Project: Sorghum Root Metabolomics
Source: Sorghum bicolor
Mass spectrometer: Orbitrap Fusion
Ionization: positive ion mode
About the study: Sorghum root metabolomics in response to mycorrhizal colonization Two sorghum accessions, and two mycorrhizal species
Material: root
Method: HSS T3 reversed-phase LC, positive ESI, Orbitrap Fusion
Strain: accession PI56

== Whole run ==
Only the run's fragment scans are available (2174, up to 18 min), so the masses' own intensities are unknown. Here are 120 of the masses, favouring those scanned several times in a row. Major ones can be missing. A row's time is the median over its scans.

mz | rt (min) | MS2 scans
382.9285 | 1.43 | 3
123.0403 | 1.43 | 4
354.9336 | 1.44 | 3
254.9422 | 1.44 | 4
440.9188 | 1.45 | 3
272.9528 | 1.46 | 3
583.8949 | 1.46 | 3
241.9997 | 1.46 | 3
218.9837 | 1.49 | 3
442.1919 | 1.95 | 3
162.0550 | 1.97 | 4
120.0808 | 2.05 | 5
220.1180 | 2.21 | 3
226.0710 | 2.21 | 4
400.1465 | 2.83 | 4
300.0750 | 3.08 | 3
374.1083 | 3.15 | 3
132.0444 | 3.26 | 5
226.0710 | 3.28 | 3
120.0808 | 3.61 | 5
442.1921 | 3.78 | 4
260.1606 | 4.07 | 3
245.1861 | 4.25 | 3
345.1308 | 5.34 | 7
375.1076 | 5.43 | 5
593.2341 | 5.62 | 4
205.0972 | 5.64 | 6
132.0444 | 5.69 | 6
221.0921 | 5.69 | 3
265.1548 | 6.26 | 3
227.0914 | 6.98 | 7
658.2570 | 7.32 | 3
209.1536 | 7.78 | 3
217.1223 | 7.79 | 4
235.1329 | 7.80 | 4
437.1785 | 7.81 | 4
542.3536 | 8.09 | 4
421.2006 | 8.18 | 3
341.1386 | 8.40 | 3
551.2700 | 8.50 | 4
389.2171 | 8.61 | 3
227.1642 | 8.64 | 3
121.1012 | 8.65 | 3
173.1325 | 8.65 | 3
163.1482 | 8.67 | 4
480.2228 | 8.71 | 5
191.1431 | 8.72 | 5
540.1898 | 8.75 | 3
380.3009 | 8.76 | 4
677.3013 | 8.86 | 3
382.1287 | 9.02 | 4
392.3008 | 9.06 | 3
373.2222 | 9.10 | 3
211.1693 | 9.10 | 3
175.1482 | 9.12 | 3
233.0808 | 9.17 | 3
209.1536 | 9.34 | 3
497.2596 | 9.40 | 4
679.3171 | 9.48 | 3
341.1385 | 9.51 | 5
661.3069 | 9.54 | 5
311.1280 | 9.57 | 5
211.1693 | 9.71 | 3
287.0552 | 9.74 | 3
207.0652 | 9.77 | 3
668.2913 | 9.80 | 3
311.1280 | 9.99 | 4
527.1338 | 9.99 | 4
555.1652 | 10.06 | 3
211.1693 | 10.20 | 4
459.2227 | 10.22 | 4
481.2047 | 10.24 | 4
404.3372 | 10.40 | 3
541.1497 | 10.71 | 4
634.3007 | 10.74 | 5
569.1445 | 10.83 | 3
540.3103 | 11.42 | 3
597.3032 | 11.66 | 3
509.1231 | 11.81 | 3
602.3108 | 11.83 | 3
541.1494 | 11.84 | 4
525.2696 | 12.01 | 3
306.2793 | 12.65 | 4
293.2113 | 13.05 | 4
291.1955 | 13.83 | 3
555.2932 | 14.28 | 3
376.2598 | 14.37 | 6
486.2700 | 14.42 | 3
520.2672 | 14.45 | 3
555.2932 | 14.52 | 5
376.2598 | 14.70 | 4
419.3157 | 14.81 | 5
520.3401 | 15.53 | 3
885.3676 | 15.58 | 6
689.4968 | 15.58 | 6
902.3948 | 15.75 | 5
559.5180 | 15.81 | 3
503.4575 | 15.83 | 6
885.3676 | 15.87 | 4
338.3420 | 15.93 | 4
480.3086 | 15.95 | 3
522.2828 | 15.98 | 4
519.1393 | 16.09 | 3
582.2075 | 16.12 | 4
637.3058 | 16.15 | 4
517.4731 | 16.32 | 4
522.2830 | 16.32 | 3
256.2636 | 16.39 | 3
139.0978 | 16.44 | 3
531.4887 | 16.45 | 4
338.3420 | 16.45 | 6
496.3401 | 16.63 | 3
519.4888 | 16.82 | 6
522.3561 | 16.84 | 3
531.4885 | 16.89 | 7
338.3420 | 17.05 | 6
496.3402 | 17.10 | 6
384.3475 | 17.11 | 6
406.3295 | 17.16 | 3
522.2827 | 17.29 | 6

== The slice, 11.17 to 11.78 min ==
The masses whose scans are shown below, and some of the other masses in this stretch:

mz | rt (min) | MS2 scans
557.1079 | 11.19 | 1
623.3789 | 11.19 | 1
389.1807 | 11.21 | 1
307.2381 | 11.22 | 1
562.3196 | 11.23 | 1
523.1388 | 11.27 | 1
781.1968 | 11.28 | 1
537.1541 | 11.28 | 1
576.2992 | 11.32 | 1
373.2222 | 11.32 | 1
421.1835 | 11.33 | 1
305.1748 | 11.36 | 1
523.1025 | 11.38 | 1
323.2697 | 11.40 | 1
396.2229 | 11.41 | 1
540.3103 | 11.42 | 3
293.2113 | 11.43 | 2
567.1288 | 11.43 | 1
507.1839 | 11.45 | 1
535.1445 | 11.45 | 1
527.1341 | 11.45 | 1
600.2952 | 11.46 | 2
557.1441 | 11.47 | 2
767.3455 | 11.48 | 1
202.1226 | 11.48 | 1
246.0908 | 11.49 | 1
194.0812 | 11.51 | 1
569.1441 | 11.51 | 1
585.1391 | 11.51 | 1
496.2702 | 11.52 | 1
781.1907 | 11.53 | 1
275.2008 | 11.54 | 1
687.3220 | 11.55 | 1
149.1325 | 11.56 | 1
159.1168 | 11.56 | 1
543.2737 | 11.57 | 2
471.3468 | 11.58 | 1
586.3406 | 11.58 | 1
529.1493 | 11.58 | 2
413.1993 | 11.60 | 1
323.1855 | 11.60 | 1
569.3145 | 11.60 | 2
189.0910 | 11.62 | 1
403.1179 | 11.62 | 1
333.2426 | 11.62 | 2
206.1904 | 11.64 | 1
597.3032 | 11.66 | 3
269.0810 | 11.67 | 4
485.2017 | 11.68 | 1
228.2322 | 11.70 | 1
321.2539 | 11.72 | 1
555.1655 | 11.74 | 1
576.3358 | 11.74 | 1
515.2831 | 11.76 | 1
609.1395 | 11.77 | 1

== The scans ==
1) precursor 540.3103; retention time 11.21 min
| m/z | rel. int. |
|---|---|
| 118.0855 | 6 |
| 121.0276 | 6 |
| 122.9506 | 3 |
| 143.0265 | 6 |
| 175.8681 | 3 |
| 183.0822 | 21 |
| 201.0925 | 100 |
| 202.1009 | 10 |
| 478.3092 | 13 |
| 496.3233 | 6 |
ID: Low-mass fragments fit 121.0276 C7H5O2+, 118.0855 C5H12NO2+.

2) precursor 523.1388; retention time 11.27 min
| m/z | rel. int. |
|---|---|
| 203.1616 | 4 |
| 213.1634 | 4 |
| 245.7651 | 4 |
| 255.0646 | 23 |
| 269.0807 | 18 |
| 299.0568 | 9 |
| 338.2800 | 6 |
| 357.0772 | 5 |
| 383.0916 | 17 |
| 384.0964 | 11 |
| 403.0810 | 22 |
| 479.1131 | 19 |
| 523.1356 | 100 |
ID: Tentative formulas, best first: C17H28N2NaO15+ 0.09.

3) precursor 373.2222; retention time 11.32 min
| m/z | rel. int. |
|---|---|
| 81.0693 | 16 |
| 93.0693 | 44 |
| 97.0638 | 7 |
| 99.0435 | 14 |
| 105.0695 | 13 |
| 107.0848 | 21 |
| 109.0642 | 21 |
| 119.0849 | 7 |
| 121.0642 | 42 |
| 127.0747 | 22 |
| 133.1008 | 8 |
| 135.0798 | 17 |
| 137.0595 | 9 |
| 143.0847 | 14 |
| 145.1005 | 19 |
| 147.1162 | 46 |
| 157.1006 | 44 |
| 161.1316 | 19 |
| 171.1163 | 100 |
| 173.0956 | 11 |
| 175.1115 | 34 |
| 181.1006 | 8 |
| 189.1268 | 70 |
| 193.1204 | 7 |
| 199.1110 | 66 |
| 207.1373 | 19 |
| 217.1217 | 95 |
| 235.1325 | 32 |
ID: Tentative formulas, best first: C19H33O7+ 0.72. The first would be C19H32O7 as [M+H]+. If C19H33O7+: peaks explained: 207.1373 C13H19O2+, 199.1110 C14H15O+, 189.1268 C13H17O+, 181.1006 C14H13+, 175.1115 C12H15O+, 173.0956 C12H13O+, 171.1163 C13H15+, 161.1316 C12H17+, 157.1006 C12H13+, 147.1162 C11H15+, 145.1005 C11H13+, 143.0847 C11H11+, 137.0595 C8H9O2+, 135.0798 C9H11O+, 133.1008 C10H13+, 127.0747 C7H11O2+, 121.0642 C8H9O+, 119.0849 C9H11+, 109.0642 C7H9O+, 107.0848 C8H11+, 105.0695 C8H9+, 99.0435 C5H7O2+, 97.0638 C6H9O+, 93.0693 C7H9+, 81.0693 C6H9+.

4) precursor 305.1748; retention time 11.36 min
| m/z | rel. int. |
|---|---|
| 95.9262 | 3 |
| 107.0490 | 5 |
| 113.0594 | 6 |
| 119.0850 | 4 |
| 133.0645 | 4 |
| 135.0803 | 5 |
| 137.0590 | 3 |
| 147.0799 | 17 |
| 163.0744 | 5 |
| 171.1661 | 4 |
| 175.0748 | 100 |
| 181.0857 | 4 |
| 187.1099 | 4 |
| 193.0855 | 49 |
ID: Best ion formula, uncertain: C18H25O4+. (p = 0.89).
Peak formulas, by exact mass: 107.0490 C7H7O+; 113.0594 C6H9O2+; 119.0850 C9H11+; 135.0803 C9H11O+; 147.0799 C10H11O+; 163.0744 C10H11O2+; 175.0748 C11H11O2+; 193.0855 C11H13O3+

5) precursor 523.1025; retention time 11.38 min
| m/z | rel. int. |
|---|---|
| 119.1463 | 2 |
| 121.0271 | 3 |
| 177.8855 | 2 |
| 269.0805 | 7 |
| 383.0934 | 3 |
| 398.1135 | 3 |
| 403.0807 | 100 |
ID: Best ion formula, uncertain: C30H19O9+. (p = 0.55).
Peak formulas, by exact mass: 403.0807 C23H15O7+
Structure candidates for C30H18O9 [M+H]+, most likely first: O=c1cc(-c2ccc(O)cc2)oc2c(-c3cc(-c4cc(=O)c5c(O)cc(O)cc5o4)ccc3O)c(O)ccc12 (0.06); O=c1cc(-c2ccc(O)c(O)c2-c2c(O)cc(O)c3c(=O)cc(-c4ccc(O)cc4)oc23)oc2ccccc12 (0.04); none of these (0.90)

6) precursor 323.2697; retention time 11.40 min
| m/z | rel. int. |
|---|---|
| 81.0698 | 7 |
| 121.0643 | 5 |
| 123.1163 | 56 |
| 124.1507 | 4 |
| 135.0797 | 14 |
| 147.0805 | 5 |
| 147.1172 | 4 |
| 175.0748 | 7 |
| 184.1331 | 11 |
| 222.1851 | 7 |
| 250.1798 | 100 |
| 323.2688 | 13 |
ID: Ion C19H35N2O2+, likely [M+H]+ of C19H34N2O2; structure open. (p = 0.95).
Peak formulas, by exact mass: 81.0698 C6H9+; 121.0643 C8H9O+; 123.1163 C9H15+; 135.0797 C9H11O+; 147.0805 C10H11O+; 175.0748 C11H11O2+; 184.1331 C10H18NO2+; 222.1851 C14H24NO+; 250.1798 C15H24NO2+ loss of C4H11N; 323.2688 C19H35N2O2+ precursor
Structure candidates for C19H34N2O2 [M+H]+, most likely first: CCC(C)Cc1c(C)c(O)n(C2CC(C)(C)NC(C)(C)C2)c1O (0.26); CCCCCCC1CC(=O)N(C2CC(C)(C)NC(C)(C)C2)C1=O (in silico) (0.13); CCC(C)C1C(=O)N(C2CC(C)(C)NC(C)(C)C2)C(=O)C1(C)C (0.04); none of these (0.57)

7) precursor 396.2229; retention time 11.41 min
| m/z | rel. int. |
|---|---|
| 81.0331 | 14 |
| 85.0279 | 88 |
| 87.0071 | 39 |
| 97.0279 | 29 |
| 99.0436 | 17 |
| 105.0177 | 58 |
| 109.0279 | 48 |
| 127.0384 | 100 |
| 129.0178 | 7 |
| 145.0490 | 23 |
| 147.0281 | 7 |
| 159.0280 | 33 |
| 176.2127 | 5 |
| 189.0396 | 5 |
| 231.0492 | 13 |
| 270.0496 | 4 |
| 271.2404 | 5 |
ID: Ion C17H34NO9+, likely [M+NH4]+ of C17H30O9; structure open. (p = 1.00). Class: Fatty Acyls.
Peak formulas, by exact mass: 81.0331 C5H5O+; 85.0279 C4H5O2+; 87.0071 C3H3O3+; 97.0279 C5H5O2+; 99.0436 C5H7O2+; 105.0177 C3H5O4+; 109.0279 C6H5O2+; 127.0384 C6H7O3+; 129.0178 C5H5O4+; 145.0490 C6H9O4+; 147.0281 C5H7O5+; 159.0280 C6H7O5+; 189.0396 C7H9O6+
Structure candidates for C17H30O9 [M+NH4]+, most likely first: CCCCCCCCOC1OC(COC(=O)CC(=O)O)C(O)C(O)C1O (in silico) (0.17); none of these (0.83)

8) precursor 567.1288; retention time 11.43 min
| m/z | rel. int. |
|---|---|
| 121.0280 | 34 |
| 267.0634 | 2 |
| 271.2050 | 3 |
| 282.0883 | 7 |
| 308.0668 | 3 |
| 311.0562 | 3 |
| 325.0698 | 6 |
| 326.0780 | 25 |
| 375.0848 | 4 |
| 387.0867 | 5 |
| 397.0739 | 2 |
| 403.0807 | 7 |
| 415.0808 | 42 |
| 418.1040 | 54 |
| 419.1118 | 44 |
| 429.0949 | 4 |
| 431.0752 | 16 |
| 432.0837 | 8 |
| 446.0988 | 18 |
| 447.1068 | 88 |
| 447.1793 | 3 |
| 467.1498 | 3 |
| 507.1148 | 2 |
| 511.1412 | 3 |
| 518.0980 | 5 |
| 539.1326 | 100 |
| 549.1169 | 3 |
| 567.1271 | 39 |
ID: Ion C32H23O10+, likely [M+H]+ of C32H22O10; structure open. (p = 0.76).
Peak formulas, by exact mass: 121.0280 C7H5O2+; 325.0698 C18H13O6+; 326.0780 C18H14O6+•; 403.0807 C23H15O7+; 415.0808 C24H15O7+; 418.1040 C24H18O7+•; 419.1118 C24H19O7+; 431.0752 C24H15O8+; 446.0988 C25H18O8+•; 447.1068 C25H19O8+; 539.1326 C31H23O9+ loss of CO; 567.1271 C32H23O10+ precursor

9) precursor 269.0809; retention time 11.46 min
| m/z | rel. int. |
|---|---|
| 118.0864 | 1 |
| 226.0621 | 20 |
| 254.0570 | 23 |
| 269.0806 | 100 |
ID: Ion C16H13O4+, likely [M+H]+ of C16H12O4; structure open. (p = 0.81).
Peak formulas, by exact mass: 226.0621 C14H10O3+•; 254.0570 C15H10O4+•; 269.0806 C16H13O4+ precursor
Structure candidates for C16H12O4 [M+H]+, most likely first: Tectochrysin, COc1cc(O)c2c(=O)cc(-c3ccccc3)oc2c1 (0.14); none of these (0.86)

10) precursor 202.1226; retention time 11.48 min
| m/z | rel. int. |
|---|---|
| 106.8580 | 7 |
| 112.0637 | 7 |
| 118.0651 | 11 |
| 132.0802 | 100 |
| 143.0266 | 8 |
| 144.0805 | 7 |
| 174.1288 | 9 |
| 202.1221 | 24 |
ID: Ion formula C13H16NO+; adduct and structure open. (p = 0.99).
Peak formulas, by exact mass: 118.0651 C8H8N+ loss of C5H8O; 132.0802 C9H10N+ loss of C4H6O; 144.0805 C10H10N+ loss of C3H6O; 202.1221 C13H16NO+ precursor

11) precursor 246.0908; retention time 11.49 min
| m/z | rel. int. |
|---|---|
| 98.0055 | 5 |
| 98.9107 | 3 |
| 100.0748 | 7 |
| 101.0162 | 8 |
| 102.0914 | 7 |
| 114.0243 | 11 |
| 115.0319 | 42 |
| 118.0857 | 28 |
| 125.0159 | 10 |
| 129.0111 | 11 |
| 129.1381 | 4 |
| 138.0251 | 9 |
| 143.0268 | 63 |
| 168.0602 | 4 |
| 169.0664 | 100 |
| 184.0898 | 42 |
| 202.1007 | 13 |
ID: [M+H]+ of C9H15N3O3S; a weak lead is C[N+](C)(C)C(C(=O)[O-])C(O)c1c[nH]c(=S)[nH]1 or something close to it. (p = 0.51). Class: Carboxylic acids and derivatives.
Peak formulas, by exact mass: 98.0055 C4H4NS+; 100.0748 C5H10NO+; 101.0162 C3H5N2S+; 102.0914 C5H12NO+; 115.0319 C4H7N2S+; 118.0857 C5H12NO2+; 125.0159 C5H5N2S+; 129.0111 C4H5N2OS+; 143.0268 C5H7N2OS+; 169.0664 C7H11N3S+•; 184.0898 C8H14N3S+ loss of CH2O3; 202.1007 C8H16N3OS+ loss of CO2
Structure candidates for C9H15N3O3S [M+H]+, most likely first: C[N+](C)(C)C(C(=O)[O-])C(O)c1c[nH]c(=S)[nH]1 (0.33); none of these (0.67)

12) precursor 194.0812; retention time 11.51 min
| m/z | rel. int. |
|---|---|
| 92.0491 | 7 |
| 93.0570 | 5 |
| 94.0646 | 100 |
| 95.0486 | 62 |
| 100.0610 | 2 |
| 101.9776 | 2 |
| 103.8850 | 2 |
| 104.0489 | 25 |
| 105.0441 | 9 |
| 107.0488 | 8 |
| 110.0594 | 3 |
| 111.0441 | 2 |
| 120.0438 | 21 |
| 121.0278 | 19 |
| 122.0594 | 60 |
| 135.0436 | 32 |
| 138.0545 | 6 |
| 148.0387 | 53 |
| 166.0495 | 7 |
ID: Ion C10H12NO3+, likely [M+H]+ of C10H11NO3; structure open. (p = 0.87). Class: Benzene and substituted derivatives.
Peak formulas, by exact mass: 92.0491 C6H6N+; 94.0646 C6H8N+; 95.0486 C6H7O+ loss of C4H5NO2; 104.0489 C7H6N+ loss of C3H6O3; 107.0488 C7H7O+ loss of C3H5NO2; 120.0438 C7H6NO+ loss of C3H6O2; 121.0278 C7H5O2+ loss of C3H7NO; 122.0594 C7H8NO+ loss of C3H4O2; 135.0436 C8H7O2+ loss of C2H5NO; 138.0545 C7H8NO2+ loss of C3H4O; 148.0387 C8H6NO2+ loss of C2H6O; 166.0495 C8H8NO3+ loss of C2H4

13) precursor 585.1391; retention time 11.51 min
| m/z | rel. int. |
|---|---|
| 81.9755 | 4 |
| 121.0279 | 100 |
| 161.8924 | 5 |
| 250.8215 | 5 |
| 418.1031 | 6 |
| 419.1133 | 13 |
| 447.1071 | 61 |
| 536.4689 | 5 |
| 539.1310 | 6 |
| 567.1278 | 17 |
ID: Best ion formula, uncertain: C32H25O11+. (p = 0.64).
Peak formulas, by exact mass: 121.0279 C7H5O2+; 447.1071 C25H19O8+; 539.1310 C31H23O9+ loss of CH2O2; 567.1278 C32H23O10+ loss of H2O

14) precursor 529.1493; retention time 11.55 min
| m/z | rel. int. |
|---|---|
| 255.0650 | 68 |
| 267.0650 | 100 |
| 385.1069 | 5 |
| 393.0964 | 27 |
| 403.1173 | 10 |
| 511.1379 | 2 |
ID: Ion C30H25O9+, likely [M+H]+ of C30H24O9; structure open. (p = 0.96).
Peak formulas, by exact mass: 255.0650 C15H11O4+; 267.0650 C16H11O4+; 393.0964 C22H17O7+; 403.1173 C24H19O6+
Structure candidates for C30H24O9 [M+H]+, most likely first: Mahuannin D, Oc1ccc(C2Oc3c(c(O)cc4c3C3CC(c5ccc(O)cc5)(Oc5cc(O)cc(O)c53)O4)CC2O)cc1 (0.26); Oc1ccc(C2Oc3c(cc(O)c4c3C3CC(c5ccc(O)cc5)(Oc5cc(O)cc(O)c53)O4)CC2O)cc1 (in silico) (0.06); none of these (0.68)

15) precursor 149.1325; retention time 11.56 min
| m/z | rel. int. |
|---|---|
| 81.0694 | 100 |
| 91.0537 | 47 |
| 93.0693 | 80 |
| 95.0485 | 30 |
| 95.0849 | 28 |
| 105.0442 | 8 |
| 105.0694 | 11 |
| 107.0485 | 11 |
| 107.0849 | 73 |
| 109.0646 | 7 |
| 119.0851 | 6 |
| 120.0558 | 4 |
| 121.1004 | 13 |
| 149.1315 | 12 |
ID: Ion formula C11H17+; adduct and structure open. (p = 1.00).
Peak formulas, by exact mass: 81.0694 C6H9+ loss of C5H8; 91.0537 C7H7+ loss of C4H10; 93.0693 C7H9+ loss of C4H8; 95.0849 C7H11+ loss of C4H6; 105.0694 C8H9+ loss of C3H8; 107.0849 C8H11+ loss of C3H6; 119.0851 C9H11+ loss of C2H6; 121.1004 C9H13+ loss of C2H4; 149.1315 C11H17+ precursor

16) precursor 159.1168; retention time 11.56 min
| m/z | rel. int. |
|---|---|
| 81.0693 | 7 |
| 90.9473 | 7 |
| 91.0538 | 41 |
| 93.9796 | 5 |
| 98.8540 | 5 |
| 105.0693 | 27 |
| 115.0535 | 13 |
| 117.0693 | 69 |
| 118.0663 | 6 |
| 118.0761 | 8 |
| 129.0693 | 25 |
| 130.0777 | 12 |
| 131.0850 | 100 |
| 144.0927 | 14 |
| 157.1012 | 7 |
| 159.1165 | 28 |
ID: Ion formula C12H15+; adduct and structure open. (p = 1.00).
Peak formulas, by exact mass: 81.0693 C6H9+ loss of C6H6; 91.0538 C7H7+ loss of C5H8; 105.0693 C8H9+ loss of C4H6; 115.0535 C9H7+ loss of C3H8; 117.0693 C9H9+ loss of C3H6; 129.0693 C10H9+ loss of C2H6; 130.0777 C10H10+•; 131.0850 C10H11+ loss of C2H4; 144.0927 C11H12+•; 159.1165 C12H15+ precursor

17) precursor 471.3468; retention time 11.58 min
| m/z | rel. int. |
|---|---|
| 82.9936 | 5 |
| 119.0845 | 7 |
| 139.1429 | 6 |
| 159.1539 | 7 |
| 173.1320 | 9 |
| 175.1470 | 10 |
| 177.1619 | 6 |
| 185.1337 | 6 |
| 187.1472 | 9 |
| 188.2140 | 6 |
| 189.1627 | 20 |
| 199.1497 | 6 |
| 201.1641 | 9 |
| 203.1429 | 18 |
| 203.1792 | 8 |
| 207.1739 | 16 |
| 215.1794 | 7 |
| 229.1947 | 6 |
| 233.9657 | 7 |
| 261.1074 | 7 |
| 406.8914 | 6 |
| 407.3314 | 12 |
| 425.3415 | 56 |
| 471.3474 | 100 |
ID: Ion C30H47O4+, likely [M+H]+ of C30H46O4; structure open.

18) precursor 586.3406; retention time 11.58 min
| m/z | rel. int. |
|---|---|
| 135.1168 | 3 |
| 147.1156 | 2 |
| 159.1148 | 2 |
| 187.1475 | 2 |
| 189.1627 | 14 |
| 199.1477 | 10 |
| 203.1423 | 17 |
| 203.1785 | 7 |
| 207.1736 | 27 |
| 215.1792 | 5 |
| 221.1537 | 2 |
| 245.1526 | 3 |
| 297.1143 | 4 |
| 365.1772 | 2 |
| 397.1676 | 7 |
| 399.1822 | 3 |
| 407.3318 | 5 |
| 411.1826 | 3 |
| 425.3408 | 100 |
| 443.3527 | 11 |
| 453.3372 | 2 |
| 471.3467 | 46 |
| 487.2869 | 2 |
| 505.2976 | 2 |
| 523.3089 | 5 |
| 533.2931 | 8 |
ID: Ion C30H52NO8S+, likely [M+NH4]+ of C30H48O8S; structure open. (p = 0.98). Class: Prenol lipids.
Peak formulas, by exact mass: 189.1627 C14H21+; 199.1477 C15H19+; 203.1423 C14H19O+; 203.1785 C15H23+; 207.1736 C14H23O+; 215.1792 C16H23+; 297.1143 C15H21O4S+; 397.1676 C20H29O6S+; 407.3318 C26H47OS+; 425.3408 C29H45O2+

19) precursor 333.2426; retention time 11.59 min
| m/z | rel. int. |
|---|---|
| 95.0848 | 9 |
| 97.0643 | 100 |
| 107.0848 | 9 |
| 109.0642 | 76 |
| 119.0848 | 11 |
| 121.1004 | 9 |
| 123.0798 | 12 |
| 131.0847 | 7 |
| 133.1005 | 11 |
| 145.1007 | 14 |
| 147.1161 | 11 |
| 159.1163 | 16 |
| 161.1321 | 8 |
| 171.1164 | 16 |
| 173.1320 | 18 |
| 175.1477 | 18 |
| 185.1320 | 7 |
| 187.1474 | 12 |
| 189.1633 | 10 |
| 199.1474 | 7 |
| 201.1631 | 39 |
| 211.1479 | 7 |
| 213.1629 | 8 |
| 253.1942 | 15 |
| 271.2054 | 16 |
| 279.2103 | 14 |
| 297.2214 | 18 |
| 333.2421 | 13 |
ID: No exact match. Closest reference: 17alpha-hydroxyprogesterone, CC(=O)C1(O)CCC2C3CC=C4CC(=O)CCC4(C)C3CCC21C ([M+H]+ 331.2268), shifted by +2.0157 (+H2). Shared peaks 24, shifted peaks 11. Ion C21H33O3+, neutral C21H32O3. Reads as two more hydrogens (a reduced form). The formula is firmer than the structure.
Peak formulas, by exact mass: 95.0848 C7H11+; 97.0643 C6H9O+; 107.0848 C8H11+; 109.0642 C7H9O+; 119.0848 C9H11+; 121.1004 C9H13+; 123.0798 C8H11O+; 133.1005 C10H13+; 145.1007 C11H13+; 147.1161 C11H15+; 159.1163 C12H15+; 161.1321 C12H17+; 171.1164 C13H15+; 173.1320 C13H17+; 175.1477 C13H19+; 185.1320 C14H17+; 187.1474 C14H19+; 189.1633 C14H21+; 199.1474 C15H19+; 201.1631 C15H21+; 213.1629 C16H21+; 253.1942 C19H25+; 271.2054 C19H27O+ loss of C2H6O2; 279.2103 C21H27+ loss of 3 H2O; 333.2421 C21H33O3+ precursor

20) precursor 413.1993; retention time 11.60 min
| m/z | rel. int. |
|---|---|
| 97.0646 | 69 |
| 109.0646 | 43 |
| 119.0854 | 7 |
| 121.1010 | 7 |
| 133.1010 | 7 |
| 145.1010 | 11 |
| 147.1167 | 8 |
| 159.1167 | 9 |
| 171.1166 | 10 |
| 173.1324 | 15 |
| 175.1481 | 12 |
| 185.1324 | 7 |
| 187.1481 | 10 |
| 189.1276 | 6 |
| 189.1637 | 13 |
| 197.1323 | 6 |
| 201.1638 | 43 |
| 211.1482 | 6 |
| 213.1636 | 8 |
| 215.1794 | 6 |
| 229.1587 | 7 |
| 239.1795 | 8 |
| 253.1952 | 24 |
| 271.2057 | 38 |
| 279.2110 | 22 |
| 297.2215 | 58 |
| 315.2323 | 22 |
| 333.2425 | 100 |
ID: Ion C21H33O6S+, likely [M+H]+ of C21H32O6S; structure open.

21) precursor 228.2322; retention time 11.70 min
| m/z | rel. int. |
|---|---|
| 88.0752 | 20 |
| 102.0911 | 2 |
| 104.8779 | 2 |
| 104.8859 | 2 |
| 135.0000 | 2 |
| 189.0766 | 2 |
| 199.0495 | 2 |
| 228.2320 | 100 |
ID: [M+H]+ of C14H29NO; a weak lead is Tetradecanamide, CCCCCCCCCCCCCC(N)=O or something close to it. (p = 0.56).
Peak formulas, by exact mass: 88.0752 C4H10NO+; 102.0911 C5H12NO+; 228.2320 C14H30NO+ precursor

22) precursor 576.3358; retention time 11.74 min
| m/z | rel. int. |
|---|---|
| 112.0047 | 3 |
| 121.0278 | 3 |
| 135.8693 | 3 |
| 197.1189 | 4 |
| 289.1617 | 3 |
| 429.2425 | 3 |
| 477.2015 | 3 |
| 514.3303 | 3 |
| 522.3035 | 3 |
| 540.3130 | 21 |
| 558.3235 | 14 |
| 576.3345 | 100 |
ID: Mass differences fit H2O to 558.3235, 2 H2O to 540.3130.

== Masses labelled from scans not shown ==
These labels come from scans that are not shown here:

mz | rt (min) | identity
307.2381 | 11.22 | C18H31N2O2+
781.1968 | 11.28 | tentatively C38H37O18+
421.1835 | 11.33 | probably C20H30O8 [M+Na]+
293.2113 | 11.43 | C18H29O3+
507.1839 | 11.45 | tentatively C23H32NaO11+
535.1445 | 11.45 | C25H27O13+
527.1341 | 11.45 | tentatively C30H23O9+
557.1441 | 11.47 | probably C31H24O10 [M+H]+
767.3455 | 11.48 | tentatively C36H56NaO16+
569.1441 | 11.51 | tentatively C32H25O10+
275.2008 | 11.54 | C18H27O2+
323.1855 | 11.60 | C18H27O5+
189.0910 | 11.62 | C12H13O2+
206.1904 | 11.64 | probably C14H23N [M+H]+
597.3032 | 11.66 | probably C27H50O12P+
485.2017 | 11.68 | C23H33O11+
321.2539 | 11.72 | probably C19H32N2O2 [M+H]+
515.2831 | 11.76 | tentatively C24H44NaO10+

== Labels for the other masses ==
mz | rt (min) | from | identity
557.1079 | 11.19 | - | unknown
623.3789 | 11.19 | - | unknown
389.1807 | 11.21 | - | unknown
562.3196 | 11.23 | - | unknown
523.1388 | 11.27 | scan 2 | unknown
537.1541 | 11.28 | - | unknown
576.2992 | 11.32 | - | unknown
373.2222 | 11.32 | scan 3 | unknown
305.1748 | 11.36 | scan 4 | tentatively C18H25O4+
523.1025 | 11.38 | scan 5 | tentatively C30H19O9+
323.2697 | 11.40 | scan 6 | probably C19H34N2O2 [M+H]+
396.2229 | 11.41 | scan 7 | probably C17H30O9 [M+NH4]+
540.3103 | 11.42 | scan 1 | unknown
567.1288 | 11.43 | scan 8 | probably C32H22O10 [M+H]+
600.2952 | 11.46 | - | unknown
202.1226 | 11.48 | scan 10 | C13H16NO+
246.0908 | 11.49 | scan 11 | tentatively C[N+](C)(C)C(C(=O)[O-])C(O)c1c[nH]c(=S)[nH]1 or an isomer, C9H15N3O3S [M+H]+
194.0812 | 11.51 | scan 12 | probably C10H11NO3 [M+H]+
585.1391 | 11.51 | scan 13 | tentatively C32H25O11+
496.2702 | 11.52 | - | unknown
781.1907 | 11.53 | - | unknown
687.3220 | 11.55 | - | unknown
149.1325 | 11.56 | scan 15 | C11H17+
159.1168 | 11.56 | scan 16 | C12H15+
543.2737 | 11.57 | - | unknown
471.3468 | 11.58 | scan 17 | probably C30H46O4 [M+H]+
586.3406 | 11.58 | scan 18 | probably C30H48O8S [M+NH4]+
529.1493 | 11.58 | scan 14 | probably C30H24O9 [M+H]+
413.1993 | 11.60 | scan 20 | probably C21H32O6S [M+H]+
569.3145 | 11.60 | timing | probably [M+H]+ of the molecule that gives 586.3406 (C30H48O8S)
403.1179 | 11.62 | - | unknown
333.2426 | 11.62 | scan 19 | probably C21H32O3 [M+H]+
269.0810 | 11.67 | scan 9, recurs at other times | probably C16H12O4 [M+H]+ (perhaps background, or a peak's tail)
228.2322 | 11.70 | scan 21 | tentatively Tetradecanamide or an isomer, C14H29NO [M+H]+, usually a lab contaminant
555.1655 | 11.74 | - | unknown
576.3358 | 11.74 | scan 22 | unknown
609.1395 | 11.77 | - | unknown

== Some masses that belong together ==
- At 11.58 min, 2 masses probably come from one molecule, C30H48O8S: 586.3406 [M+NH4]+ and 569.3145 [M+H]+.